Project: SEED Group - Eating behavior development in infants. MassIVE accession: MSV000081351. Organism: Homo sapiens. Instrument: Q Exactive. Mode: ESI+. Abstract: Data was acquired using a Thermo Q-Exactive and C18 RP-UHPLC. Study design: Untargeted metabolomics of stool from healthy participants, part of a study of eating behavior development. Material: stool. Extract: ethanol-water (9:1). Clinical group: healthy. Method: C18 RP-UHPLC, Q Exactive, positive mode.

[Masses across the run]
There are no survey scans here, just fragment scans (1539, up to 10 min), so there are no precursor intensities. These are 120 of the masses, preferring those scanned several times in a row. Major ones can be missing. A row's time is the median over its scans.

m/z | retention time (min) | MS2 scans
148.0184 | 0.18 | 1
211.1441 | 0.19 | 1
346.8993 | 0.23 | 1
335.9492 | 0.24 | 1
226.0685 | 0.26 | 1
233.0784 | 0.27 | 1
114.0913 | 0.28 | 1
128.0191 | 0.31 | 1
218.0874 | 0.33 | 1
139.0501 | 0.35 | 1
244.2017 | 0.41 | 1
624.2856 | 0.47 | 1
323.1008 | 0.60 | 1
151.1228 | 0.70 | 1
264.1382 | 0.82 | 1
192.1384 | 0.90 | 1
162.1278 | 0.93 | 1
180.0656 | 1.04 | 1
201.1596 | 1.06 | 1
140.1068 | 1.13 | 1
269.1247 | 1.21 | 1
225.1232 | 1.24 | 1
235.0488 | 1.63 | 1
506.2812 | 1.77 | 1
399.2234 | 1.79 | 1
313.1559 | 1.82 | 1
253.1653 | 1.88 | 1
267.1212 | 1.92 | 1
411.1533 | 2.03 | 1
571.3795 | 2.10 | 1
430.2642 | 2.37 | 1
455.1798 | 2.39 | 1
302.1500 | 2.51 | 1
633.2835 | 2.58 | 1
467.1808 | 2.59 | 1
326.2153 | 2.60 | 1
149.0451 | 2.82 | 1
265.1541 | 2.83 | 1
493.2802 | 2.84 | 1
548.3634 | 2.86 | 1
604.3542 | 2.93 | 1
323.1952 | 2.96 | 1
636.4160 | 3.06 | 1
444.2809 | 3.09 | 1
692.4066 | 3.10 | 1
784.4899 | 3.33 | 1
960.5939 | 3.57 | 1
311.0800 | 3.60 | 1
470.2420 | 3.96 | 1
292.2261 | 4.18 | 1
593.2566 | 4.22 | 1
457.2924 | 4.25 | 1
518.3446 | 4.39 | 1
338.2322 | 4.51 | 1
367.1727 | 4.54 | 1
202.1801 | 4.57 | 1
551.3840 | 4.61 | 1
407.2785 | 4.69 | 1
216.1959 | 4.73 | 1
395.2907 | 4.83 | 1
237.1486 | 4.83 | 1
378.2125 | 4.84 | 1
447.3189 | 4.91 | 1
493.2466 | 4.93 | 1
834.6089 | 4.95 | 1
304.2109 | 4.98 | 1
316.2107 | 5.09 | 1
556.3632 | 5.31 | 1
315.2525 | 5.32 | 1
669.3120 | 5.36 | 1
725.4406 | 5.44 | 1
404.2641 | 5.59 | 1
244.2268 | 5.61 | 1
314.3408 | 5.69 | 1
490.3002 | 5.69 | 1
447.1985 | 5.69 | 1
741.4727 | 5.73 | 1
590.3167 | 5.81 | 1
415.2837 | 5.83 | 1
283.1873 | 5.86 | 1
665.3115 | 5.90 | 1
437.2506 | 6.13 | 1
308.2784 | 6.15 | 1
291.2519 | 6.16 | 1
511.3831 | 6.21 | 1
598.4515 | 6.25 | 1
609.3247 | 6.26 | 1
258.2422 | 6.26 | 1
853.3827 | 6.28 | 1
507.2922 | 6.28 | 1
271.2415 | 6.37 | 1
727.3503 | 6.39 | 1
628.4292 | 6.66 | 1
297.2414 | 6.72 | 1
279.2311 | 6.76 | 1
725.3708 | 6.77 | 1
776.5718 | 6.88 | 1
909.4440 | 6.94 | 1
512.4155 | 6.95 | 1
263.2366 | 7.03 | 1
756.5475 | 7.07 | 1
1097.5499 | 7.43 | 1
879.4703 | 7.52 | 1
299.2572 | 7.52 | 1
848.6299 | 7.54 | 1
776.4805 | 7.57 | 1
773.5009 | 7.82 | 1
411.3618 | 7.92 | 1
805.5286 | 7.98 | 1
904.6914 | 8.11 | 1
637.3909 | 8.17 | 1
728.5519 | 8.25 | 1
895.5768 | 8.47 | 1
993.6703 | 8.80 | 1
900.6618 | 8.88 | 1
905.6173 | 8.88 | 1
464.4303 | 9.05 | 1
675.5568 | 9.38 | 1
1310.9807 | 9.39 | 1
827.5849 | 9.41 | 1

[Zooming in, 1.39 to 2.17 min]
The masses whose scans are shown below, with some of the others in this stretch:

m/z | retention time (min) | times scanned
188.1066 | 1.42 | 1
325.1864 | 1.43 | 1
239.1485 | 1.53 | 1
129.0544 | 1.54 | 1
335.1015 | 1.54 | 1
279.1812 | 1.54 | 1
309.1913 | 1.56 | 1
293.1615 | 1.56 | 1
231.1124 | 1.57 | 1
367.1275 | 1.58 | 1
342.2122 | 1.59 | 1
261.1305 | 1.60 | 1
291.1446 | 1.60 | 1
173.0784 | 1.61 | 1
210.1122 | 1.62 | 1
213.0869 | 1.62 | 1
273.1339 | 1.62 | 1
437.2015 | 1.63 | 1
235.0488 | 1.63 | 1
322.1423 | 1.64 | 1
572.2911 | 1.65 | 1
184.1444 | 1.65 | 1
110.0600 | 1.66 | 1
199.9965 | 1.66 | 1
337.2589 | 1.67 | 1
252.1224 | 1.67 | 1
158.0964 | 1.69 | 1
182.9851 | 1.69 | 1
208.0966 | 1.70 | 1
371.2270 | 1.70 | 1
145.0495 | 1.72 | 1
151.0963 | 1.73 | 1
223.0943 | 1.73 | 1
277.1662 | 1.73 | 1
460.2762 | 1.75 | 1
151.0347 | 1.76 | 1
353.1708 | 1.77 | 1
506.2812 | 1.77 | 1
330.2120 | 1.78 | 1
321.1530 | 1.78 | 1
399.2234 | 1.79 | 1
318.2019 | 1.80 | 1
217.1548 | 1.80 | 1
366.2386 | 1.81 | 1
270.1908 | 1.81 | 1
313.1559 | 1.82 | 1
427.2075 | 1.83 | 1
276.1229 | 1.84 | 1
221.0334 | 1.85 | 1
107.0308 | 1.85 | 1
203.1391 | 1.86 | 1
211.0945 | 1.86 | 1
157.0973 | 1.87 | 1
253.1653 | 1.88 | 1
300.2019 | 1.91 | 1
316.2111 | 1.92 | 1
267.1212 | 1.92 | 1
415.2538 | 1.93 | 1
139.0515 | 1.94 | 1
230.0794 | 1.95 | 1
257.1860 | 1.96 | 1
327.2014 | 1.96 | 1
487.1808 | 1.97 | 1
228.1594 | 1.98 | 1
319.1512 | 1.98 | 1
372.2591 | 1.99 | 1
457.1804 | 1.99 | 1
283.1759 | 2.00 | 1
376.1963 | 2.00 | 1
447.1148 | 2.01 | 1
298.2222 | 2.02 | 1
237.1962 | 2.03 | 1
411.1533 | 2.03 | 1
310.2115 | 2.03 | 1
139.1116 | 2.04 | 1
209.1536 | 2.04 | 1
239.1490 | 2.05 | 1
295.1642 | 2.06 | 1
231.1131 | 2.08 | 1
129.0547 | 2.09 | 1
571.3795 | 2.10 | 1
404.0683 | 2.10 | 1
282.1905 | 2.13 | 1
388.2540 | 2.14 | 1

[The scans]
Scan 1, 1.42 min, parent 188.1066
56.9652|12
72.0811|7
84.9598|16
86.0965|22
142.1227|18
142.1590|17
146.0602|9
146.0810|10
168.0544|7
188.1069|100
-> Best ion formula, uncertain: C12H14NO+. This scan alone may not settle the call.

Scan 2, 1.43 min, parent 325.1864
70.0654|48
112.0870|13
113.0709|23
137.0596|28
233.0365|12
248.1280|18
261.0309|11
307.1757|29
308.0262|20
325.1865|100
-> The ion is C15H25N4O4+. Estimated probability 0.98.
Peaks:
  70.0654 C4H8N+
  112.0870 C5H10N3+
  113.0709 C5H9N2O+
  137.0596 C8H9O2+ loss of C7H16N4O2
  248.1280 C14H18NO3+ loss of CH7N3O
  307.1757 C15H23N4O3+ loss of H2O
  325.1865 C15H25N4O4+ (precursor)
Structure candidates for C15H24N4O4 [M+H]+, most likely first:
  COc1cc(CCC(=O)NCCC(O)CNC(=N)N)ccc1O (in silico) 0.13
  something else 0.87

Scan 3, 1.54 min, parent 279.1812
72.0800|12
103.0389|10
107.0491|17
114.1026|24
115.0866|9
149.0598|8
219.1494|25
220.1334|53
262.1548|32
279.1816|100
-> Likely formula C14H22N4O2 ([M+H]+, ion C14H23N4O2+). Estimated probability 0.94.
Peaks:
  72.0800 C4H10N+
  107.0491 C7H7O+ loss of C7H16N4O
  114.1026 C5H12N3+ loss of C9H11NO2
  115.0866 C5H11N2O+ loss of C9H12N2O
  149.0598 C9H9O2+ loss of C5H14N4
  219.1494 C13H19N2O+ loss of CH4N2O
  220.1334 C13H18NO2+ loss of CH5N3
  262.1548 C14H20N3O2+ loss of NH3
  279.1816 C14H23N4O2+ (precursor)
Structure candidates for C14H22N4O2 [M+H]+, most likely first:
  N=C(N)NCCCCNC(=O)CCc1ccc(O)cc1 (in silico) 0.22
  something else 0.78

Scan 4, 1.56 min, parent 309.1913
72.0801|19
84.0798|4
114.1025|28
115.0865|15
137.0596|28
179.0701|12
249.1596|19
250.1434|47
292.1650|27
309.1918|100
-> Likely formula C15H24N4O3 ([M+H]+, ion C15H25N4O3+). Estimated probability 0.98.
Peaks:
  72.0801 C4H10N+
  84.0798 C5H10N+
  114.1025 C5H12N3+ loss of C10H13NO3
  115.0865 C5H11N2O+ loss of C10H14N2O2
  137.0596 C8H9O2+ loss of C7H16N4O
  179.0701 C10H11O3+ loss of C5H14N4
  249.1596 C14H21N2O2+ loss of CH4N2O
  250.1434 C14H20NO3+ loss of CH5N3
  292.1650 C15H22N3O3+ loss of NH3
  309.1918 C15H25N4O3+ (precursor)
Structure candidates for C15H24N4O3 [M+H]+, most likely first:
  COc1cc(CCC(=O)NCCCCNC(=N)N)ccc1O (in silico) 0.13
  COc1ccc(CCC(=O)NCCCCNC(=N)N)cc1O (in silico) 0.07
  something else 0.80

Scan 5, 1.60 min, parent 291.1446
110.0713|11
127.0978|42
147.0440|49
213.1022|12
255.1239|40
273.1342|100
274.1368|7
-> Best ion formula, uncertain: C14H19N4O3+. Estimated probability 0.74.
Peaks:
  110.0713 C5H8N3+ loss of C9H11NO3
  127.0978 C5H11N4+ loss of C9H8O3
  147.0440 C9H7O2+ loss of C5H12N4O
  213.1022 C13H13N2O+ loss of CH6N2O2
  255.1239 C14H15N4O+ loss of 2 H2O
  273.1342 C14H17N4O2+ loss of H2O

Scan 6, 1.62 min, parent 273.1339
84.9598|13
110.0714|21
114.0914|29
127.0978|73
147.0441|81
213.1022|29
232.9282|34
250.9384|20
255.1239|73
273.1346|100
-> Best ion formula, uncertain: C14H17N4O2+. Estimated probability 0.83.
Peaks:
  110.0714 C5H8N3+ loss of C9H9NO2
  114.0914 C6H12NO+ loss of C8H5N3O
  127.0978 C5H11N4+ loss of C9H6O2
  147.0441 C9H7O2+ loss of C5H10N4
  213.1022 C13H13N2O+ loss of CH4N2O
  255.1239 C14H15N4O+ loss of H2O
  273.1346 C14H17N4O2+ (precursor)

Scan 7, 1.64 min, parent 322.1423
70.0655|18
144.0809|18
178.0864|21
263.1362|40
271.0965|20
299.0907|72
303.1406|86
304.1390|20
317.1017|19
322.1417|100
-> Low-mass fragments fit 144.0809 C10H10N+, 70.0655 C4H8N+. Possible markers: 70.0655 (proline immonium).

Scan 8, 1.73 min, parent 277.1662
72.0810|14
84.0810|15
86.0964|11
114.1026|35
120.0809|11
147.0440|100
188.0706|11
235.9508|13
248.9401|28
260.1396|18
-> Precursor loses NH3 to 260.1396. Formula candidates: C14H21N4O2+ 0.58. The first would be C14H20N4O2 as [M+H]+. Under C14H21N4O2+: fragment formulas: 260.1396 C14H18N3O2+, 188.0706 C11H10NO2+, 147.0440 C9H7O2+, 120.0809 C8H10N+, 114.1026 C5H12N3+, 86.0964 C5H12N+, 84.0810 C5H10N+, 72.0810 C4H10N+. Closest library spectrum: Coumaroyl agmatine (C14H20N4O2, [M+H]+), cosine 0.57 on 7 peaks; too weak to name it.

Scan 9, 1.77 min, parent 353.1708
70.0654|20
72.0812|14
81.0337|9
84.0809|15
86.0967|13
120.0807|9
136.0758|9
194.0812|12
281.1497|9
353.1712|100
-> Best ion formula, uncertain: C17H25N2O6+. Estimated probability 0.72.
Peaks:
  70.0654 C4H8N+
  72.0812 C4H10N+
  81.0337 C5H5O+
  84.0809 C5H10N+
  86.0967 C5H12N+
  120.0807 C8H10N+
  136.0758 C8H10NO+
  194.0812 C10H12NO3+ loss of C7H13NO3
  281.1497 C14H21N2O4+ loss of C3H4O2
  353.1712 C17H25N2O6+ (precursor)

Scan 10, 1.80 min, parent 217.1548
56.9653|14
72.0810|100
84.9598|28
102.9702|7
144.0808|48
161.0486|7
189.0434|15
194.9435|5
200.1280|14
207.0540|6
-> Likely formula C10H20N2O3 ([M+H]+, ion C10H21N2O3+). This scan alone may not settle the call. Estimated probability 0.91.
Peaks:
  72.0810 C4H10N+ loss of C6H11NO3
  200.1280 C10H18NO3+ loss of NH3

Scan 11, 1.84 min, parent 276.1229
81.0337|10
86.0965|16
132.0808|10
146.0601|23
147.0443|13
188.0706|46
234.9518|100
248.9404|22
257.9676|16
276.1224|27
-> Best ion formula, uncertain: C15H18NO4+.

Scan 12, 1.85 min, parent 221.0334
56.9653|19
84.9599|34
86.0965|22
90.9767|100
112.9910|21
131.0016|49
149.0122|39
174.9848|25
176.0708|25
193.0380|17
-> Precursor loses CO to 193.0380.

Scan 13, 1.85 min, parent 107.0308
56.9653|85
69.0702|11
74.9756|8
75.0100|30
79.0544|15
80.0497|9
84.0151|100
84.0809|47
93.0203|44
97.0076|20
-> Not annotated.

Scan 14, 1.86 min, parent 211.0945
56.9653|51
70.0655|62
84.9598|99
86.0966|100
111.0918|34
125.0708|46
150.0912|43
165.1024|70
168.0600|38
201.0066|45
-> Low-mass fragments fit 165.1024 C9H13N2O+, 70.0655 C4H8N+. Possible markers: 70.0655 (proline immonium).

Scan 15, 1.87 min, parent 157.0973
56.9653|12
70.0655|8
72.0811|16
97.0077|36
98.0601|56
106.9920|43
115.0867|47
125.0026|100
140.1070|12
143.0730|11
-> Likely formula C7H12N2O2 ([M+H]+, ion C7H13N2O2+). Much of the strong signal is not assigned to this ion.

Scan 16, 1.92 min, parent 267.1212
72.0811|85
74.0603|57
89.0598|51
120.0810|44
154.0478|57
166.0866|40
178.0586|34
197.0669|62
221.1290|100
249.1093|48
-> Low-mass fragments fit 120.0810 C8H10N+, 89.0598 C4H9O2+, 74.0603 C3H8NO+, 72.0811 C4H10N+. Possible markers: 120.0810 (phenylalanine immonium), 89.0598 (polyethylene glycol unit).

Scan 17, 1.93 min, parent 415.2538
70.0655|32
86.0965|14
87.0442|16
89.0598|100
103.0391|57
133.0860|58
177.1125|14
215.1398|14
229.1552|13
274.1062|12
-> Low-mass fragments fit 103.0391 C4H7O3+, 89.0598 C4H9O2+, 87.0442 C4H7O2+, 86.0965 C5H12N+, 70.0655 C4H8N+. Possible markers: 89.0598 (polyethylene glycol unit), 70.0655 (proline immonium).

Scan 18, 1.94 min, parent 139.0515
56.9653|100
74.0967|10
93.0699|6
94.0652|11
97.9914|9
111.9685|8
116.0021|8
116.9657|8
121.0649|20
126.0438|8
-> Unknown.

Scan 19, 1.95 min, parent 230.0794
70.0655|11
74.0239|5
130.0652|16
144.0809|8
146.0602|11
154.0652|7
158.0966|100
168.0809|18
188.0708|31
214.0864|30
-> Low-mass fragments fit 158.0966 C11H12N+, 144.0809 C10H10N+, 130.0652 C9H8N+, 74.0239 C2H4NO2+, 70.0655 C4H8N+. Possible markers: 130.0652 (indole methylene).

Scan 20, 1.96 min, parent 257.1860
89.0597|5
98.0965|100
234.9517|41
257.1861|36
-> Best ion formula, uncertain: C13H25N2O3+. Estimated probability 0.51.
Peaks:
  98.0965 C6H12N+ loss of C7H13NO3
  257.1861 C13H25N2O3+ (precursor)

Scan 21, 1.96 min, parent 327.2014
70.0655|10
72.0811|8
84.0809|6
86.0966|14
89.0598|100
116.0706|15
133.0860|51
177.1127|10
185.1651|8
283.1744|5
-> Low-mass fragments fit 116.0706 C5H10NO2+, 89.0598 C4H9O2+, 86.0966 C5H12N+, 84.0809 C5H10N+, 72.0811 C4H10N+, 70.0655 C4H8N+. Possible markers: 89.0598 (polyethylene glycol unit).

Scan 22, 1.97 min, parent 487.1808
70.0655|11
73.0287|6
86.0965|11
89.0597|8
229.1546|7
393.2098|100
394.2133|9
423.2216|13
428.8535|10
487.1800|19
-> Low-mass fragments fit 89.0597 C4H9O2+, 86.0965 C5H12N+, 73.0287 C3H5O2+, 70.0655 C4H8N+.

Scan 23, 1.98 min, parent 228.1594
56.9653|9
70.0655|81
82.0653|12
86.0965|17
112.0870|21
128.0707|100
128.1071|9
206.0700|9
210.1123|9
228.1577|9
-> Likely formula C12H21NO3 ([M+H]+, ion C12H22NO3+). Estimated probability 0.87.
Peaks:
  70.0655 C4H8N+ loss of C8H14O3
  82.0653 C5H8N+ loss of C7H14O3
  86.0965 C5H12N+ loss of C7H10O3
  128.0707 C6H10NO2+ loss of C6H12O
  128.1071 C7H14NO+ loss of C5H8O2
  228.1577 C12H22NO3+ (precursor)

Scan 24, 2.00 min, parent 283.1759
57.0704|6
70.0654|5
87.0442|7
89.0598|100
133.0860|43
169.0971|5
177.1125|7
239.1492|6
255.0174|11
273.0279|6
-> Likely Hexaethylene glycol, OCCOCCOCCOCCOCCOCCO (C12H26O7, [M+H]+). Estimated probability 0.86. Class: Organooxygen compounds.
Peaks:
  57.0704 C4H9+
  87.0442 C4H7O2+
  89.0598 C4H9O2+ from *CCOCCO
  177.1125 C8H17O4+ from *CCOCCOCCOCCO
  239.1492 C10H23O6+ loss of C2H4O
Structure candidates for C12H26O7 [M+H]+, most likely first:
  Hexaethylene glycol, OCCOCCOCCOCCOCCOCCO 0.86
  something else 0.14

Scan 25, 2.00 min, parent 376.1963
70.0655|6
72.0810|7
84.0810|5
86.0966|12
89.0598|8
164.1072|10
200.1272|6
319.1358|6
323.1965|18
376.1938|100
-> Low-mass fragments fit 164.1072 C10H14NO+, 89.0598 C4H9O2+, 86.0966 C5H12N+, 84.0810 C5H10N+, 72.0810 C4H10N+, 70.0655 C4H8N+. Possible markers: 89.0598 (polyethylene glycol unit), 86.0966 (leucine or isoleucine immonium), 84.0810 (lysine or pipecolate immonium).

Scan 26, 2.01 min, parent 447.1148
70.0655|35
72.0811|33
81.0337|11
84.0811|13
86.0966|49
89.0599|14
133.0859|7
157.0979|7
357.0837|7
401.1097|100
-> Precursor loses CH2O2 to 401.1097. Formula candidates: C19H19N4O9+ 0.53; C17H24N2O10P+ 0.27; C22H20N2NaO7+ 0.15. The first would be C19H18N4O9 as [M+H]+. Under C19H19N4O9+: fragments: 401.1097 C18H17N4O7+, 357.0837 C16H13N4O6+, 157.0979 C7H13N2O2+, 89.0599 C4H9O2+, 86.0966 C5H12N+, 84.0811 C5H10N+, 81.0337 C5H5O+, 72.0811 C4H10N+, 70.0655 C4H8N+.

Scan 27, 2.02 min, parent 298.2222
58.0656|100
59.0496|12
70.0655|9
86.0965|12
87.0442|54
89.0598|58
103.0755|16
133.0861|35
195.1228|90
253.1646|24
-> Precursor loses C2H7N to 253.1646. Low-mass fragments fit 89.0598 C4H9O2+, 87.0442 C4H7O2+, 86.0965 C5H12N+, 70.0655 C4H8N+, 59.0496 C3H7O+, 58.0656 C3H8N+. Possible markers: 89.0598 (polyethylene glycol unit).

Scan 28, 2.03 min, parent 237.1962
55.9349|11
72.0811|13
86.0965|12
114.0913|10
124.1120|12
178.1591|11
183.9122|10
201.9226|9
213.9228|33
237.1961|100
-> Best ion formula, uncertain: C14H25N2O+. The call may need more than this one scan.

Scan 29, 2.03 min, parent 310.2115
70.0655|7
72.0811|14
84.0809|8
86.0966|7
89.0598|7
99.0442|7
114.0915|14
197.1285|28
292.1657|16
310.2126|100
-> Likely formula C16H27N3O3 ([M+H]+, ion C16H28N3O3+). This scan alone may not settle the call. Estimated probability 0.74.
Peaks:
  70.0655 C4H8N+
  72.0811 C4H10N+
  84.0809 C5H10N+
  86.0966 C5H12N+
  99.0442 C5H7O2+
  114.0915 C6H12NO+ loss of C10H16N2O2
  197.1285 C10H17N2O2+ loss of C6H11NO
  310.2126 C16H28N3O3+ (precursor)

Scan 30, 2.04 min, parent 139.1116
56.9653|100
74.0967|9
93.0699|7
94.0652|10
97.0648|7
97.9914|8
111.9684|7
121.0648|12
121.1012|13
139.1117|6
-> Best ion formula, uncertain: C9H15O+. The call may need more than this one scan. Much of the strong signal is not assigned to this ion.

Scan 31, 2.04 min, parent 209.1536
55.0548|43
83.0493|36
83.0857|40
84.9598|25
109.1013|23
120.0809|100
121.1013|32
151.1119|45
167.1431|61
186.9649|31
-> Precursor loses C2H2O to 167.1431. Low-mass fragments fit 167.1431 C11H19O+, 151.1119 C10H15O+, 121.1013 C9H13+, 109.1013 C8H13+, 83.0857 C6H11+, 83.0493 C5H7O+, 55.0548 C4H7+.

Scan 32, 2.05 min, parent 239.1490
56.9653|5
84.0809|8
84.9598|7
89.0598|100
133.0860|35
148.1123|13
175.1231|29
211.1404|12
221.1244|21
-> Tentatively pentaethylene glycol, OCCOCCOCCOCCOCCO or a related isomer (C10H22O6, [M+H]+). Estimated probability 0.57.
Peaks:
  89.0598 C4H9O2+ loss of C6H14O4
Structure candidates for C10H22O6 [M+H]+, most likely first:
  pentaethylene glycol, OCCOCCOCCOCCOCCO 0.45
  something else 0.55

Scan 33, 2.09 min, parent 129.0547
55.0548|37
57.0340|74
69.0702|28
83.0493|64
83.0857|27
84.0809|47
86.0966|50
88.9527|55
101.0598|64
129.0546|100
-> Precursor loses CO to 101.0598, CH2O2 to 83.0493, C2H2O3 to 55.0548. Low-mass fragments fit 101.0598 C5H9O2+, 83.0493 C5H7O+, 69.0702 C5H9+, 57.0340 C3H5O+, 55.0548 C4H7+.

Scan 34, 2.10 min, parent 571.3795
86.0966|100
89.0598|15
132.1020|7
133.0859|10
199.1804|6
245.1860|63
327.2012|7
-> Low-mass fragments fit 132.1020 C6H14NO2+, 89.0598 C4H9O2+, 86.0966 C5H12N+. Possible markers: 86.0966 (leucine or isoleucine immonium). Formula candidates: C26H55N2O11+ 0.18.

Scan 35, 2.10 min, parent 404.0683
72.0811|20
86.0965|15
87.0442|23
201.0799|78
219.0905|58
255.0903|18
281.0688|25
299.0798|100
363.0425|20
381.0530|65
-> Low-mass fragments fit 87.0442 C4H7O2+, 86.0965 C5H12N+, 72.0811 C4H10N+.

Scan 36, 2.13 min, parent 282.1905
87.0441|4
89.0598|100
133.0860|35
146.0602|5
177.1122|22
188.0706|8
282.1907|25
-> Likely 18-Crown-6, C1COCCOCCOCCOCCOCCO1 (C12H24O6, [M+NH4]+). Estimated probability 0.79. Class: Organooxygen compounds.
Peaks:
  87.0441 C4H7O2+
  89.0598 C4H9O2+ loss of C8H19NO4
  177.1122 C8H17O4+ loss of C4H11NO2
  282.1907 C12H28NO6+ (precursor)
Structure candidates for C12H24O6 [M+NH4]+, most likely first:
  18-Crown-6, C1COCCOCCOCCOCCOCCO1 0.79
  something else 0.21

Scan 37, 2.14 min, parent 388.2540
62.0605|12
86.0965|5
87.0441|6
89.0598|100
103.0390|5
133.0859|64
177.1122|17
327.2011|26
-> Likely Octaethylene glycol, OCCOCCOCCOCCOCCOCCOCCOCCO (C16H34O9, [M+NH4]+). Estimated probability 0.87. Class: Organooxygen compounds.
Peaks:
  87.0441 C4H7O2+
  89.0598 C4H9O2+ from *CCOCCO
  103.0390 C4H7O3+
  177.1122 C8H17O4+ from *CCOCCOCCOCCO
  327.2011 C14H31O8+ from *OCCOCCOCCOCCOCCOCCOCCO
Structure candidates for C16H34O9 [M+NH4]+, most likely first:
  Octaethylene glycol, OCCOCCOCCOCCOCCOCCOCCOCCO 0.87
  something else 0.13

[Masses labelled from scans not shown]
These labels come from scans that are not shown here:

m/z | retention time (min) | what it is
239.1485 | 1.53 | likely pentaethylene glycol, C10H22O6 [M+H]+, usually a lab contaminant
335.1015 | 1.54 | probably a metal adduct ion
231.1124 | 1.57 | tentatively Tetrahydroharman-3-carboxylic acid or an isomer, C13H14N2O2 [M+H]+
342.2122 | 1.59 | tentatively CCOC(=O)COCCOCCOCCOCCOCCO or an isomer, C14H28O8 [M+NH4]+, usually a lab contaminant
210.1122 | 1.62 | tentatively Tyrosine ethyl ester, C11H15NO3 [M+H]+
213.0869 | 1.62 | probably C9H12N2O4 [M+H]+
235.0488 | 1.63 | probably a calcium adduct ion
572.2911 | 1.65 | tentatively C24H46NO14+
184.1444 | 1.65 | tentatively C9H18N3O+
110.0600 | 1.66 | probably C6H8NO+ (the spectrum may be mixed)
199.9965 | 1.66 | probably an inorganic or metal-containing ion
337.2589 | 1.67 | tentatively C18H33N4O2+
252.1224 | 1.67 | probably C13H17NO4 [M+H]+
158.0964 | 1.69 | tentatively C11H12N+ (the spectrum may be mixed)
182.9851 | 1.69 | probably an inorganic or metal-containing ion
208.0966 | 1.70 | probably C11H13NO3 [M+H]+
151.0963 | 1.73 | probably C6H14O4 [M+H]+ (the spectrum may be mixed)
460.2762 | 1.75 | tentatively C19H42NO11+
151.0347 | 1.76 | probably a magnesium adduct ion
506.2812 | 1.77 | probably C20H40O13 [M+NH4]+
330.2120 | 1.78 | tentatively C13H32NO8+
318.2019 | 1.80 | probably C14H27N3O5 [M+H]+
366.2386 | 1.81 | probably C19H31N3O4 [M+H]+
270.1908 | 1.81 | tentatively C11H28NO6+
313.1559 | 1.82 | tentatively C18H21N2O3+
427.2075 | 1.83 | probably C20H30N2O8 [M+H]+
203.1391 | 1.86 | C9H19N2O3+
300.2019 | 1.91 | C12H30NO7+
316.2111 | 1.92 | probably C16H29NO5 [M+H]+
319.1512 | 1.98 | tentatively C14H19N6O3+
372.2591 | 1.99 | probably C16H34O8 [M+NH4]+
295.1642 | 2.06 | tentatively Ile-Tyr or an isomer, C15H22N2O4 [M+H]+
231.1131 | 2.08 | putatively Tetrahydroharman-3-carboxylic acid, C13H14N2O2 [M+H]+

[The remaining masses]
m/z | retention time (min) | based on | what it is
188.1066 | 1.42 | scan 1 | tentatively C12H14NO+
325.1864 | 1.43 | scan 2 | C15H25N4O4+
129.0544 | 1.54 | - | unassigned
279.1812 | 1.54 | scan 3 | probably C14H22N4O2 [M+H]+
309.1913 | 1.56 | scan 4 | probably C15H24N4O3 [M+H]+
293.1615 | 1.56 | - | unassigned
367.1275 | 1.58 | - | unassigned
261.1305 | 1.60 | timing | probably [M+Na]+ of the molecule that gives 239.1485 (likely pentaethylene glycol), usually a lab contaminant
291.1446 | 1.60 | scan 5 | tentatively C14H19N4O3+
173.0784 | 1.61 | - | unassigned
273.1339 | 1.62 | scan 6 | tentatively C14H17N4O2+
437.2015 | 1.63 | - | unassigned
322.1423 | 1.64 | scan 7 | unassigned
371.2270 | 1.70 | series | likely a PEG-type polymer or detergent, one of a series with steps of C2H4O
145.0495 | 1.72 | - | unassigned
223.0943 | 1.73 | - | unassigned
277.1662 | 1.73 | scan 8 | unassigned
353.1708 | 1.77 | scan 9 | tentatively C17H25N2O6+
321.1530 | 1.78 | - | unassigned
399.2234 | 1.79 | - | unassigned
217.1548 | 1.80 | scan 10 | probably C10H20N2O3 [M+H]+
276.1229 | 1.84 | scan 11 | tentatively C15H18NO4+
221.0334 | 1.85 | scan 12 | unassigned
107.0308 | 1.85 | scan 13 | unassigned
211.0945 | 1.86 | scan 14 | unassigned
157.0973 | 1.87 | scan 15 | probably C7H12N2O2 [M+H]+ (the spectrum may be mixed)
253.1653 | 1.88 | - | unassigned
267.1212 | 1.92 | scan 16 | unassigned
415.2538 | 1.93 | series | likely a PEG-type polymer or detergent, one of a series with steps of C2H4O
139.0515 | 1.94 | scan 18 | unassigned
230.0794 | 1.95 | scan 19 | unassigned
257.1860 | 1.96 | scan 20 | tentatively C13H25N2O3+
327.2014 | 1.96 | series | likely a PEG-type polymer or detergent, one of a series with steps of C2H4O
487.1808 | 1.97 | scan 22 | unassigned
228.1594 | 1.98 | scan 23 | probably C12H21NO3 [M+H]+
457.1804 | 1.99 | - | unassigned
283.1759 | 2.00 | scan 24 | likely Hexaethylene glycol, C12H26O7 [M+H]+, usually a lab contaminant
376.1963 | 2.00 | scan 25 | unassigned
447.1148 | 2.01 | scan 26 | unassigned
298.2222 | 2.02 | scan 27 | unassigned
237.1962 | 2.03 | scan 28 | tentatively C14H25N2O+
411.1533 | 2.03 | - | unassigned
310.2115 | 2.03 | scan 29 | probably C16H27N3O3 [M+H]+
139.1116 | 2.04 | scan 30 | tentatively C9H15O+ (the spectrum may be mixed)
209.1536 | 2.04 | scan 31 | unassigned
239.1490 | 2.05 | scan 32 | tentatively pentaethylene glycol or an isomer, C10H22O6 [M+H]+, usually a lab contaminant
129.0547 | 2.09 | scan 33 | unassigned
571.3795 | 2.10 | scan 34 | unassigned
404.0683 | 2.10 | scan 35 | unassigned
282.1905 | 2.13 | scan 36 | likely 18-Crown-6, C12H24O6 [M+NH4]+, usually a lab contaminant
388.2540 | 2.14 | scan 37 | likely Octaethylene glycol, C16H34O9 [M+NH4]+, usually a lab contaminant

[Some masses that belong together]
- At 1.53 min, 2 masses probably come from one molecule, likely pentaethylene glycol (C10H22O6), usually a lab contaminant: 239.1485 [M+H]+ and 261.1305 [M+Na]+.